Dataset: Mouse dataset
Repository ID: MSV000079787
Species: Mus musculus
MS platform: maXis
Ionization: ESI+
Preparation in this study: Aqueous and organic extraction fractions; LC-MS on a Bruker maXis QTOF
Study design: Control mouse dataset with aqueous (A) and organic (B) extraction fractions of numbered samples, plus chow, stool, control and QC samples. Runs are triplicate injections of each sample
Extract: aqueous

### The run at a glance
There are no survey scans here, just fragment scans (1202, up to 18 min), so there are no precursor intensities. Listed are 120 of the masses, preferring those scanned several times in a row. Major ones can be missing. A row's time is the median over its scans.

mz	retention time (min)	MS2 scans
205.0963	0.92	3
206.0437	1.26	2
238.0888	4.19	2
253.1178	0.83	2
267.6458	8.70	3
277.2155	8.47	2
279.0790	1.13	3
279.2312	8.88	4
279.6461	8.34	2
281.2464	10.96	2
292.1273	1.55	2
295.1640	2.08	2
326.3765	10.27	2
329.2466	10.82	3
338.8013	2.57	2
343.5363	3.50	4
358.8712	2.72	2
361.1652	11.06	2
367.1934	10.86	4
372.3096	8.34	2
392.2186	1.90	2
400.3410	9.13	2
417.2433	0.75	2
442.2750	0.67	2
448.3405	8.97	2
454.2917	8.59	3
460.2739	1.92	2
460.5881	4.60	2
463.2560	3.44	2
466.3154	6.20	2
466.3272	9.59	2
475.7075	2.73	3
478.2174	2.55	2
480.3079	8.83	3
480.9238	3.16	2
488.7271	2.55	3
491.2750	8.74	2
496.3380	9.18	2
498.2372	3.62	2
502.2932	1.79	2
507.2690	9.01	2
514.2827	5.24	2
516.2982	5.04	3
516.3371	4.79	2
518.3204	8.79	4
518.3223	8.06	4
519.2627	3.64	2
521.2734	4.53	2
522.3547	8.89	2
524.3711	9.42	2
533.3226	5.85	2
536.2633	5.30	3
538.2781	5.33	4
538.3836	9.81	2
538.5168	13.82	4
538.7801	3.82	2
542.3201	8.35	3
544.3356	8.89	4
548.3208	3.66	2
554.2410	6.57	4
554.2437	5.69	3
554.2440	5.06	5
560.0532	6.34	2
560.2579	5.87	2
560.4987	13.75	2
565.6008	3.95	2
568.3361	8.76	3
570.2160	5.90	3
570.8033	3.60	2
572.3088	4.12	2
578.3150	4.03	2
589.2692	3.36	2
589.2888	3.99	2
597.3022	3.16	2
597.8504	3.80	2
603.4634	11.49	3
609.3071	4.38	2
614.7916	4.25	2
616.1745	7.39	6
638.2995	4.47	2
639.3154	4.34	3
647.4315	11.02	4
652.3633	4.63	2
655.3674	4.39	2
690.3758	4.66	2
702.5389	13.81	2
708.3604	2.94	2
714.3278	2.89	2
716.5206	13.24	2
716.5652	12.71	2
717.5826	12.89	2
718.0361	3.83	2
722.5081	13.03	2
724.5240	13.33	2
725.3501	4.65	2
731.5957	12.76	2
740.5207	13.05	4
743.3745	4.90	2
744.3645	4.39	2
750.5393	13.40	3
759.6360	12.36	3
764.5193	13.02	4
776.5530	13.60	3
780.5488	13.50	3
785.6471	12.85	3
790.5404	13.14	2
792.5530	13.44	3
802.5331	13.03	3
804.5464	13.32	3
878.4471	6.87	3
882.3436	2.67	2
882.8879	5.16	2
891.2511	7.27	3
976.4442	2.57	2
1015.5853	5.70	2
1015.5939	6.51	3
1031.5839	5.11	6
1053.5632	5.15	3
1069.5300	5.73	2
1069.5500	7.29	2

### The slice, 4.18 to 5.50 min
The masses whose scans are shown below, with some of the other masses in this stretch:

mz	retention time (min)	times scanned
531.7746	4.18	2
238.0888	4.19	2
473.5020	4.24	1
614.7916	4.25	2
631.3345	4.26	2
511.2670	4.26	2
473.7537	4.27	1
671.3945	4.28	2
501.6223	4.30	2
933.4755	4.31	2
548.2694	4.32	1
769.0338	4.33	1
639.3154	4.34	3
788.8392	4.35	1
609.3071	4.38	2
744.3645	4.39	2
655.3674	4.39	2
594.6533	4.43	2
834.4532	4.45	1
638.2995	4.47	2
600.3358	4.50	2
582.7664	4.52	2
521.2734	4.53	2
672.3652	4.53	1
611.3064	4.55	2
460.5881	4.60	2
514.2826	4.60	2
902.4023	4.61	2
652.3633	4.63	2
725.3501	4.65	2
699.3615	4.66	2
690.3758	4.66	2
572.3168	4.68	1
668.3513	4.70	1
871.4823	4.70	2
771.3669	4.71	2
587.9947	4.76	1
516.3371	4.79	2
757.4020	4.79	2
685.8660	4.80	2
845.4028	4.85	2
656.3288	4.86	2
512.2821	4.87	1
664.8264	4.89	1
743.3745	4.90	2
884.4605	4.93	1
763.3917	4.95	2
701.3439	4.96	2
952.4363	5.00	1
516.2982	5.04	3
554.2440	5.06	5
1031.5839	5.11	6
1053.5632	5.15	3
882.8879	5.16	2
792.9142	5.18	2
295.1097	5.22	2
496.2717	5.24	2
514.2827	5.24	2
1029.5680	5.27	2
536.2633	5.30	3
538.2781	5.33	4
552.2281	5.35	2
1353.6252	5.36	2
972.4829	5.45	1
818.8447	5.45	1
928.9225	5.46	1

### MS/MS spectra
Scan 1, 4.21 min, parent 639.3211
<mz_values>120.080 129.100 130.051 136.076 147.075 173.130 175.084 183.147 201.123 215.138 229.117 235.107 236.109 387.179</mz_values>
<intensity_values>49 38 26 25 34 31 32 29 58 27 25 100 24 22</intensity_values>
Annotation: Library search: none. No formula scored well. Small ions: 147.075 C5H11N2O3+.

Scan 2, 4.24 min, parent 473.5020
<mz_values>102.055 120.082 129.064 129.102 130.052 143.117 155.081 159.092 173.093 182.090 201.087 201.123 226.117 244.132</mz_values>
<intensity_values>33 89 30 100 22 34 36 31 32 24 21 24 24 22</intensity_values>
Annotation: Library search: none. No formula scored well. Small ions: 102.055 C4H8NO2+.

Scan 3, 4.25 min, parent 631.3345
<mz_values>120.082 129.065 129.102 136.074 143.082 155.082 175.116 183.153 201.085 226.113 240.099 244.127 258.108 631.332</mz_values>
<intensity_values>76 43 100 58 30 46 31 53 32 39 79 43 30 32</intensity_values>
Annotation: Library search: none. No formula scored well.

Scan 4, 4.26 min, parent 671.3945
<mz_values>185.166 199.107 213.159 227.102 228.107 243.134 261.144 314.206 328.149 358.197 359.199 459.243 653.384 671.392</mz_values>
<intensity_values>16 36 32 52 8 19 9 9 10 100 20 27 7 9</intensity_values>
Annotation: C31H55N6O10+; most likely C31H54N6O10 as [M+H]+. No structure assigned.
Peak formulas, by exact mass: 185.166 = C10H21N2O+; 199.107 = C9H15N2O3+; 213.159 = C11H21N2O2+; 314.206 = C15H28N3O4+; 328.149 = C14H22N3O6+; 653.384 = C31H53N6O9+ (loss of H2O); 671.392 = C31H55N6O10+ precursor

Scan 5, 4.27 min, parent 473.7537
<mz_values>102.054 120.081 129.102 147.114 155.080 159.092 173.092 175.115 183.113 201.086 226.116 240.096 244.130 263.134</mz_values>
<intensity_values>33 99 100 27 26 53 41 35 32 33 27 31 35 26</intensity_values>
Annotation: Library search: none. No formula scored well. Small ions: 102.054 C4H8NO2+.

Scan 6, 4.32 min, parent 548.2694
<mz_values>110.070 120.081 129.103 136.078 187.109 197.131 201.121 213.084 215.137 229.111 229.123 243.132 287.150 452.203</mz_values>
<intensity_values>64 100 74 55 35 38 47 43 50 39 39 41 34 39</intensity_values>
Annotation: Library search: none. No formula scored well.

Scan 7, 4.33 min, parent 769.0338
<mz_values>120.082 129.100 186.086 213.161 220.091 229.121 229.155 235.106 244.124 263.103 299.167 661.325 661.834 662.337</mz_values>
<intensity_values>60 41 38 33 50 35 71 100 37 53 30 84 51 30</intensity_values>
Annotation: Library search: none. No formula scored well.

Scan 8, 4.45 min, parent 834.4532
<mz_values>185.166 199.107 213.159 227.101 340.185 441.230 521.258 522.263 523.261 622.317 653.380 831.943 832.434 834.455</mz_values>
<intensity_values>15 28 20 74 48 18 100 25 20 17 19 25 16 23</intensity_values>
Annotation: Best ion formula, uncertain: C40H64N7O12+.
Peak formulas, by exact mass: 185.166 = C10H21N2O+; 199.107 = C9H15N2O3+; 213.159 = C11H21N2O2+; 834.455 = C40H64N7O12+ precursor

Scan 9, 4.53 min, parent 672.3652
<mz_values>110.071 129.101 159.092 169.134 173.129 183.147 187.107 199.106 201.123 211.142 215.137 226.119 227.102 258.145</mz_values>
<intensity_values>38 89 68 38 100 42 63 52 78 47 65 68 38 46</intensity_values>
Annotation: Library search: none. No formula scored well. Small ions: 169.134 C9H17N2O+.

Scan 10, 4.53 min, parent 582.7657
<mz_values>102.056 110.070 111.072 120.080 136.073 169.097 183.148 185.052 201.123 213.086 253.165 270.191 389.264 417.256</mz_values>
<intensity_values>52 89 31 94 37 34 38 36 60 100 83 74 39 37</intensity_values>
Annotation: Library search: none. No formula scored well. Small ions: 102.056 C4H8NO2+.

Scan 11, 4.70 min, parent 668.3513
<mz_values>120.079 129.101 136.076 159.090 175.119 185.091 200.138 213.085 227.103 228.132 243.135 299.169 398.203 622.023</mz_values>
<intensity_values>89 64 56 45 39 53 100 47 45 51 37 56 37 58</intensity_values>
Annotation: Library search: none. No formula scored well.

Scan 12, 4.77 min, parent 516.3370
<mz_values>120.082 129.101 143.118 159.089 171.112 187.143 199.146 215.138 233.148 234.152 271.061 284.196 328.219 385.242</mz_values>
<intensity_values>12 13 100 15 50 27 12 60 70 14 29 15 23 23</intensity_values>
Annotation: C24H46N5O7+; most likely C24H45N5O7 as [M+H]+. No structure assigned. Class: Carboxylic acids and derivatives.
Peak formulas, by exact mass: 143.118 = C7H15N2O+; 171.112 = C8H15N2O2+; 187.143 = C9H19N2O2+; 199.146 = C15H19+; 215.138 = C10H19N2O3+; 233.148 = C10H21N2O4+; 284.196 = C14H26N3O3+; 385.242 = C18H33N4O5+ (loss of C6H13NO2)

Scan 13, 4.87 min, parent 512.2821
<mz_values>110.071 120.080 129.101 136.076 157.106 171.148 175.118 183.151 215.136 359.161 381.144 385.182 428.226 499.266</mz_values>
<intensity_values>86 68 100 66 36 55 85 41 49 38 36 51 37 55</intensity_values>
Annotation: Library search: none. No formula scored well.

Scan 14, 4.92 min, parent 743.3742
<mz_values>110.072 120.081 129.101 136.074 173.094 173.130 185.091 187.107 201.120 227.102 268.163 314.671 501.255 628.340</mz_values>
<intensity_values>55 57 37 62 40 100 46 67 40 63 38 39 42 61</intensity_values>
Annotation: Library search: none. No formula scored well.

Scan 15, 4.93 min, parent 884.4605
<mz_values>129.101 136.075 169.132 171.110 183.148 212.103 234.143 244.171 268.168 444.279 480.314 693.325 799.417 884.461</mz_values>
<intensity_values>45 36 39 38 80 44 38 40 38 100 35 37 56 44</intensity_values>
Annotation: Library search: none. No formula scored well.

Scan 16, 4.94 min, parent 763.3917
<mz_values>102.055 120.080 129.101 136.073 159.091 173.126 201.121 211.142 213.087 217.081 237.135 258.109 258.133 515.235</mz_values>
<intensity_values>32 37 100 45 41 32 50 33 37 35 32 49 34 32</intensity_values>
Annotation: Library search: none. No formula scored well. Small ions: 102.055 C4H8NO2+.

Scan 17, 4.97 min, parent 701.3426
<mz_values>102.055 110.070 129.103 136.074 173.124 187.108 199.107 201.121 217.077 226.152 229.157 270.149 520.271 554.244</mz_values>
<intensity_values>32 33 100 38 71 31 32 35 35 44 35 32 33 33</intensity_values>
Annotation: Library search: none. No formula scored well. Small ions: 102.055 C4H8NO2+.

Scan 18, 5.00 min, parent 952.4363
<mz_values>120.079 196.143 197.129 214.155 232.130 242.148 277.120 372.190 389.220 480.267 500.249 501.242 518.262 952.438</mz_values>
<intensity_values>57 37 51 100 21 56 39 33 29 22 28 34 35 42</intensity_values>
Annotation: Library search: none. No formula scored well.

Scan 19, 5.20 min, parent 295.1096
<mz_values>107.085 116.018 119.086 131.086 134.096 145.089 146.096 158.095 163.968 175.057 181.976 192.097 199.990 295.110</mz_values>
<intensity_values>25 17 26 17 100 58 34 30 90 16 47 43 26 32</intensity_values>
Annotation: C14H19N2O3S+; most likely C14H18N2O3S as [M+H]+. No structure assigned. A better scan would help confirm this.
Peak formulas, by exact mass: 107.085 = C8H11+ (loss of C6H8N2O3S); 119.086 = C9H11+ (loss of C5H8N2O3S); 131.086 = C10H11+ (loss of C4H8N2O3S); 134.096 = C9H12N+ (loss of C5H7NO3S); 146.096 = C10H12N+ (loss of C4H7NO3S); 158.095 = C11H12N+ (loss of C3H7NO3S); 175.057 = C11H11S+ (loss of C3H8N2O3); 295.110 = C14H19N2O3S+ precursor

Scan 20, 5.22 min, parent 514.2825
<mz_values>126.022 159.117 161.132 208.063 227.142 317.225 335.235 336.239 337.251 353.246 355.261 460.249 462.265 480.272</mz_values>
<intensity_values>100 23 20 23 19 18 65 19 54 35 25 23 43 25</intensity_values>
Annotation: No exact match. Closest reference: taurohyocholic acid, CC(CCC(=O)NCCS(=O)(=O)O)C1CCC2C3C(O)C(O)C4CC(O)CCC4(C)C3CCC12C ([M+H-H2O]+ 498.2884), shifted by +15.9949 (+O). 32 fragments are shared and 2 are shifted. That gives C26H44NO7S+. Likely change: an extra oxygen (hydroxylated or oxidized form). The scaffold is a hypothesis.
Peak formulas, by exact mass: 126.022 = C2H8NO3S+; 159.117 = C12H15+; 161.132 = C12H17+; 208.063 = C7H14NO4S+; 227.142 = C16H19O+; 335.235 = C24H31O+; 337.251 = C24H33O+; 353.246 = C24H33O2+; 355.261 = C24H35O2+

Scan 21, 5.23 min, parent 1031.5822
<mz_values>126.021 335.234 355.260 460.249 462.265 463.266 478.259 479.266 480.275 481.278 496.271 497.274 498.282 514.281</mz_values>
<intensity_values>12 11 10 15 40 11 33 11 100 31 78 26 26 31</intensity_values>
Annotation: Composition C52H91N2O14S2+; not identified further. Class: Steroids and steroid derivatives.
Peak formulas, by exact mass: 126.021 = C2H8NO3S+

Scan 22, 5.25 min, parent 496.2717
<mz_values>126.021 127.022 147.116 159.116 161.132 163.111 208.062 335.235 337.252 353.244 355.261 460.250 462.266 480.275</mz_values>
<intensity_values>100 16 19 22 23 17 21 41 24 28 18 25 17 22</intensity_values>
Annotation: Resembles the [M+H-H2O]+ spectrum of taurohyocholic acid (CC(CCC(=O)NCCS(=O)(=O)O)C1CCC2C3C(O)C(O)C4CC(O)CCC4(C)C3CCC12C, m/z 498.2884); the precursor differs by -H2. 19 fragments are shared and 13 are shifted. That gives C26H42NO6S+. The formula is firmer than the structure.
Peak formulas, by exact mass: 126.021 = C2H8NO3S+; 147.116 = C11H15+; 159.116 = C12H15+; 161.132 = C12H17+; 208.062 = C7H14NO4S+; 335.235 = C24H31O+; 353.244 = C24H33O2+; 355.261 = C24H35O2+ (loss of C2H7NO4S); 460.250 = C26H38NO4S+ (loss of 2 H2O)

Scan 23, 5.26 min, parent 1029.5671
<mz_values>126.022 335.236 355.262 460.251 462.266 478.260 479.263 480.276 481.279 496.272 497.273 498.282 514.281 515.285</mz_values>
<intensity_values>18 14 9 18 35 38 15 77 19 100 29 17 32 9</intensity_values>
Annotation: Best ion formula, uncertain: C52H87N2O14S2+. The selected precursor is its M+2 isotope peak.

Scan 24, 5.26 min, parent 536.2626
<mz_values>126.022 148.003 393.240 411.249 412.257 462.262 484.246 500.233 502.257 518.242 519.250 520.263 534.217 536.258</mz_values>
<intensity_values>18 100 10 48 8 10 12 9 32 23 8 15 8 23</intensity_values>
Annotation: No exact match. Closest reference: taurohyocholic acid, CC(CCC(=O)NCCS(=O)(=O)O)C1CCC2C3C(O)C(O)C4CC(O)CCC4(C)C3CCC12C ([M+Na]+ 538.2809), shifted by -2.0157 (-H2). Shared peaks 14, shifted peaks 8. Likely C26H43NO7S, observed as [M+Na]+. The scaffold is a hypothesis.
Peak formulas, by exact mass: 126.022 = C2H8NO3S+; 462.262 = C24H41NNaO4S+ (loss of C2H2O3); 536.258 = C26H43NNaO7S+ precursor

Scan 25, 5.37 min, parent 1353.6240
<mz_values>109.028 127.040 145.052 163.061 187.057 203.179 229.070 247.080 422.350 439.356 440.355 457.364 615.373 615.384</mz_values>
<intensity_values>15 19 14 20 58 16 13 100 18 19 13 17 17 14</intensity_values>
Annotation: C63H101O31+; most likely C63H100O31 as [M+H]+. No structure assigned. A better scan would help confirm this.
Ranked candidates for C63H100O31 [M+H]+: CC(=O)OCC1OC(OC2C(O)COC(OC3C(O)C(C)(C)CC4C5=CCC6C7(C)CCC(OC8OC(C(=O)O)C(O)C(O)C8OC8OC(CO)C(O)C(O)C8OC8OC(CO)C(O)C(O)C8O)C(C)(CO)C7CCC6(C)C5(C)CCC43C)C2O)C(O)C(OC(C)=O)C1O (in silico) 0.08; CC(=O)OCC1OC(OC2C(O)COC(OC3C(O)C(C)(C)CC4C5=CCC6C7(C)CCC(OC8OC(C(=O)O)C(O)C(O)C8OC8OC(CO)C(O)C(O)C8OC8OC(CO)C(O)C(O)C8O)C(C)(CO)C7CCC6(C)C5(C)CCC43C)C2O)C(O)C(O)C1OC(C)=O (in silico) 0.05; none of these 0.87
Peak formulas, by exact mass: 109.028 = C6H5O2+; 127.040 = C6H7O3+; 163.061 = C6H11O5+; 203.179 = C15H23+; 229.070 = C10H13O6+; 247.080 = C10H15O7+; 439.356 = C30H47O2+; 457.364 = C30H49O3+

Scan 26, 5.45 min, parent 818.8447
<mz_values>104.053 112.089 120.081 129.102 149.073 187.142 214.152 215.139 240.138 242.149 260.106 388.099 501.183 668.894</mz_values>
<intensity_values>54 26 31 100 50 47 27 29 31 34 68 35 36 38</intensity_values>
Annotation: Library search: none. No formula scored well.

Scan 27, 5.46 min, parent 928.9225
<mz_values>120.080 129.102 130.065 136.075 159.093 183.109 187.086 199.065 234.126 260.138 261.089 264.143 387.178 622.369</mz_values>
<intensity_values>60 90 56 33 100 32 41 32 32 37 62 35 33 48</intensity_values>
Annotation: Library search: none. No formula scored well. Small ions: 130.065 C9H8N+.

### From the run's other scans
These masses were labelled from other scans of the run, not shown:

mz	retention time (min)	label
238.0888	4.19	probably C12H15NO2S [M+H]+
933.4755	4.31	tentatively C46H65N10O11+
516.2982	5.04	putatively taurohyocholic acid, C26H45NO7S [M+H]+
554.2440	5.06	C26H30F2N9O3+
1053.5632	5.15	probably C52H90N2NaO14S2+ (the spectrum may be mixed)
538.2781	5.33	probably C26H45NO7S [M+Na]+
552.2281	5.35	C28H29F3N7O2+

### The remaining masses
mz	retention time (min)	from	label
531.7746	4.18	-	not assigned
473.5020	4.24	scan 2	not assigned
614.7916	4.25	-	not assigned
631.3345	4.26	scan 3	not assigned
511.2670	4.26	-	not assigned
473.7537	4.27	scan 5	not assigned
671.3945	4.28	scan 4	probably C31H54N6O10 [M+H]+
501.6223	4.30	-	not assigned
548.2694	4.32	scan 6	not assigned
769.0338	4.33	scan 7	not assigned
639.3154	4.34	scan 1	not assigned
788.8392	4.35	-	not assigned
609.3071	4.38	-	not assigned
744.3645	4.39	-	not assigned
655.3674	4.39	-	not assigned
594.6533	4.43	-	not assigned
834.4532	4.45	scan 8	tentatively C40H64N7O12+
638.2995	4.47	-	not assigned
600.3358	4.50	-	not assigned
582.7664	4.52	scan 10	not assigned
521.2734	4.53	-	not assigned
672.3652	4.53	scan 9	not assigned
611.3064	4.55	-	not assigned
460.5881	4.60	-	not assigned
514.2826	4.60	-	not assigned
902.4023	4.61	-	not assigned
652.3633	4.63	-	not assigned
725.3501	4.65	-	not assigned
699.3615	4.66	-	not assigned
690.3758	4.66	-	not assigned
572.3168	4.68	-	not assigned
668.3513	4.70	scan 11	not assigned
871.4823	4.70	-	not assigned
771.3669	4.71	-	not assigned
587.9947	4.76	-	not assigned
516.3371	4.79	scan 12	probably C24H45N5O7 [M+H]+
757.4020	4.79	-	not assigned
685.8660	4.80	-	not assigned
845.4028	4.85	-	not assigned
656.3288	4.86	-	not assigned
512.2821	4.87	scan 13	not assigned
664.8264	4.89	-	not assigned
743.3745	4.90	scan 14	not assigned
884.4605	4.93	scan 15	not assigned
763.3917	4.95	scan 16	not assigned
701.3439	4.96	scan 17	not assigned
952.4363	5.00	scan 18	not assigned
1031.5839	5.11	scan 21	C52H91N2O14S2+
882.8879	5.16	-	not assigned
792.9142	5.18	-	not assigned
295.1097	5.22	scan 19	probably C14H18N2O3S [M+H]+
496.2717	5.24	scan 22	C26H42NO6S+
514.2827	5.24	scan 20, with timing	probably [M+H]+ of the molecule that gives 536.2633 (C26H43NO7S)
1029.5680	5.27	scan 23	perhaps an isotope peak of C52H87N2O14S2+
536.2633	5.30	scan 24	probably C26H43NO7S [M+Na]+
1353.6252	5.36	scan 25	probably C63H100O31 [M+H]+
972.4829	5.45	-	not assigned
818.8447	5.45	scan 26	not assigned
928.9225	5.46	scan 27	not assigned

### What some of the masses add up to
- At 5.30 min, 2 masses probably come from one molecule, C26H43NO7S: 536.2633 [M+Na]+ and 514.2827 [M+H]+.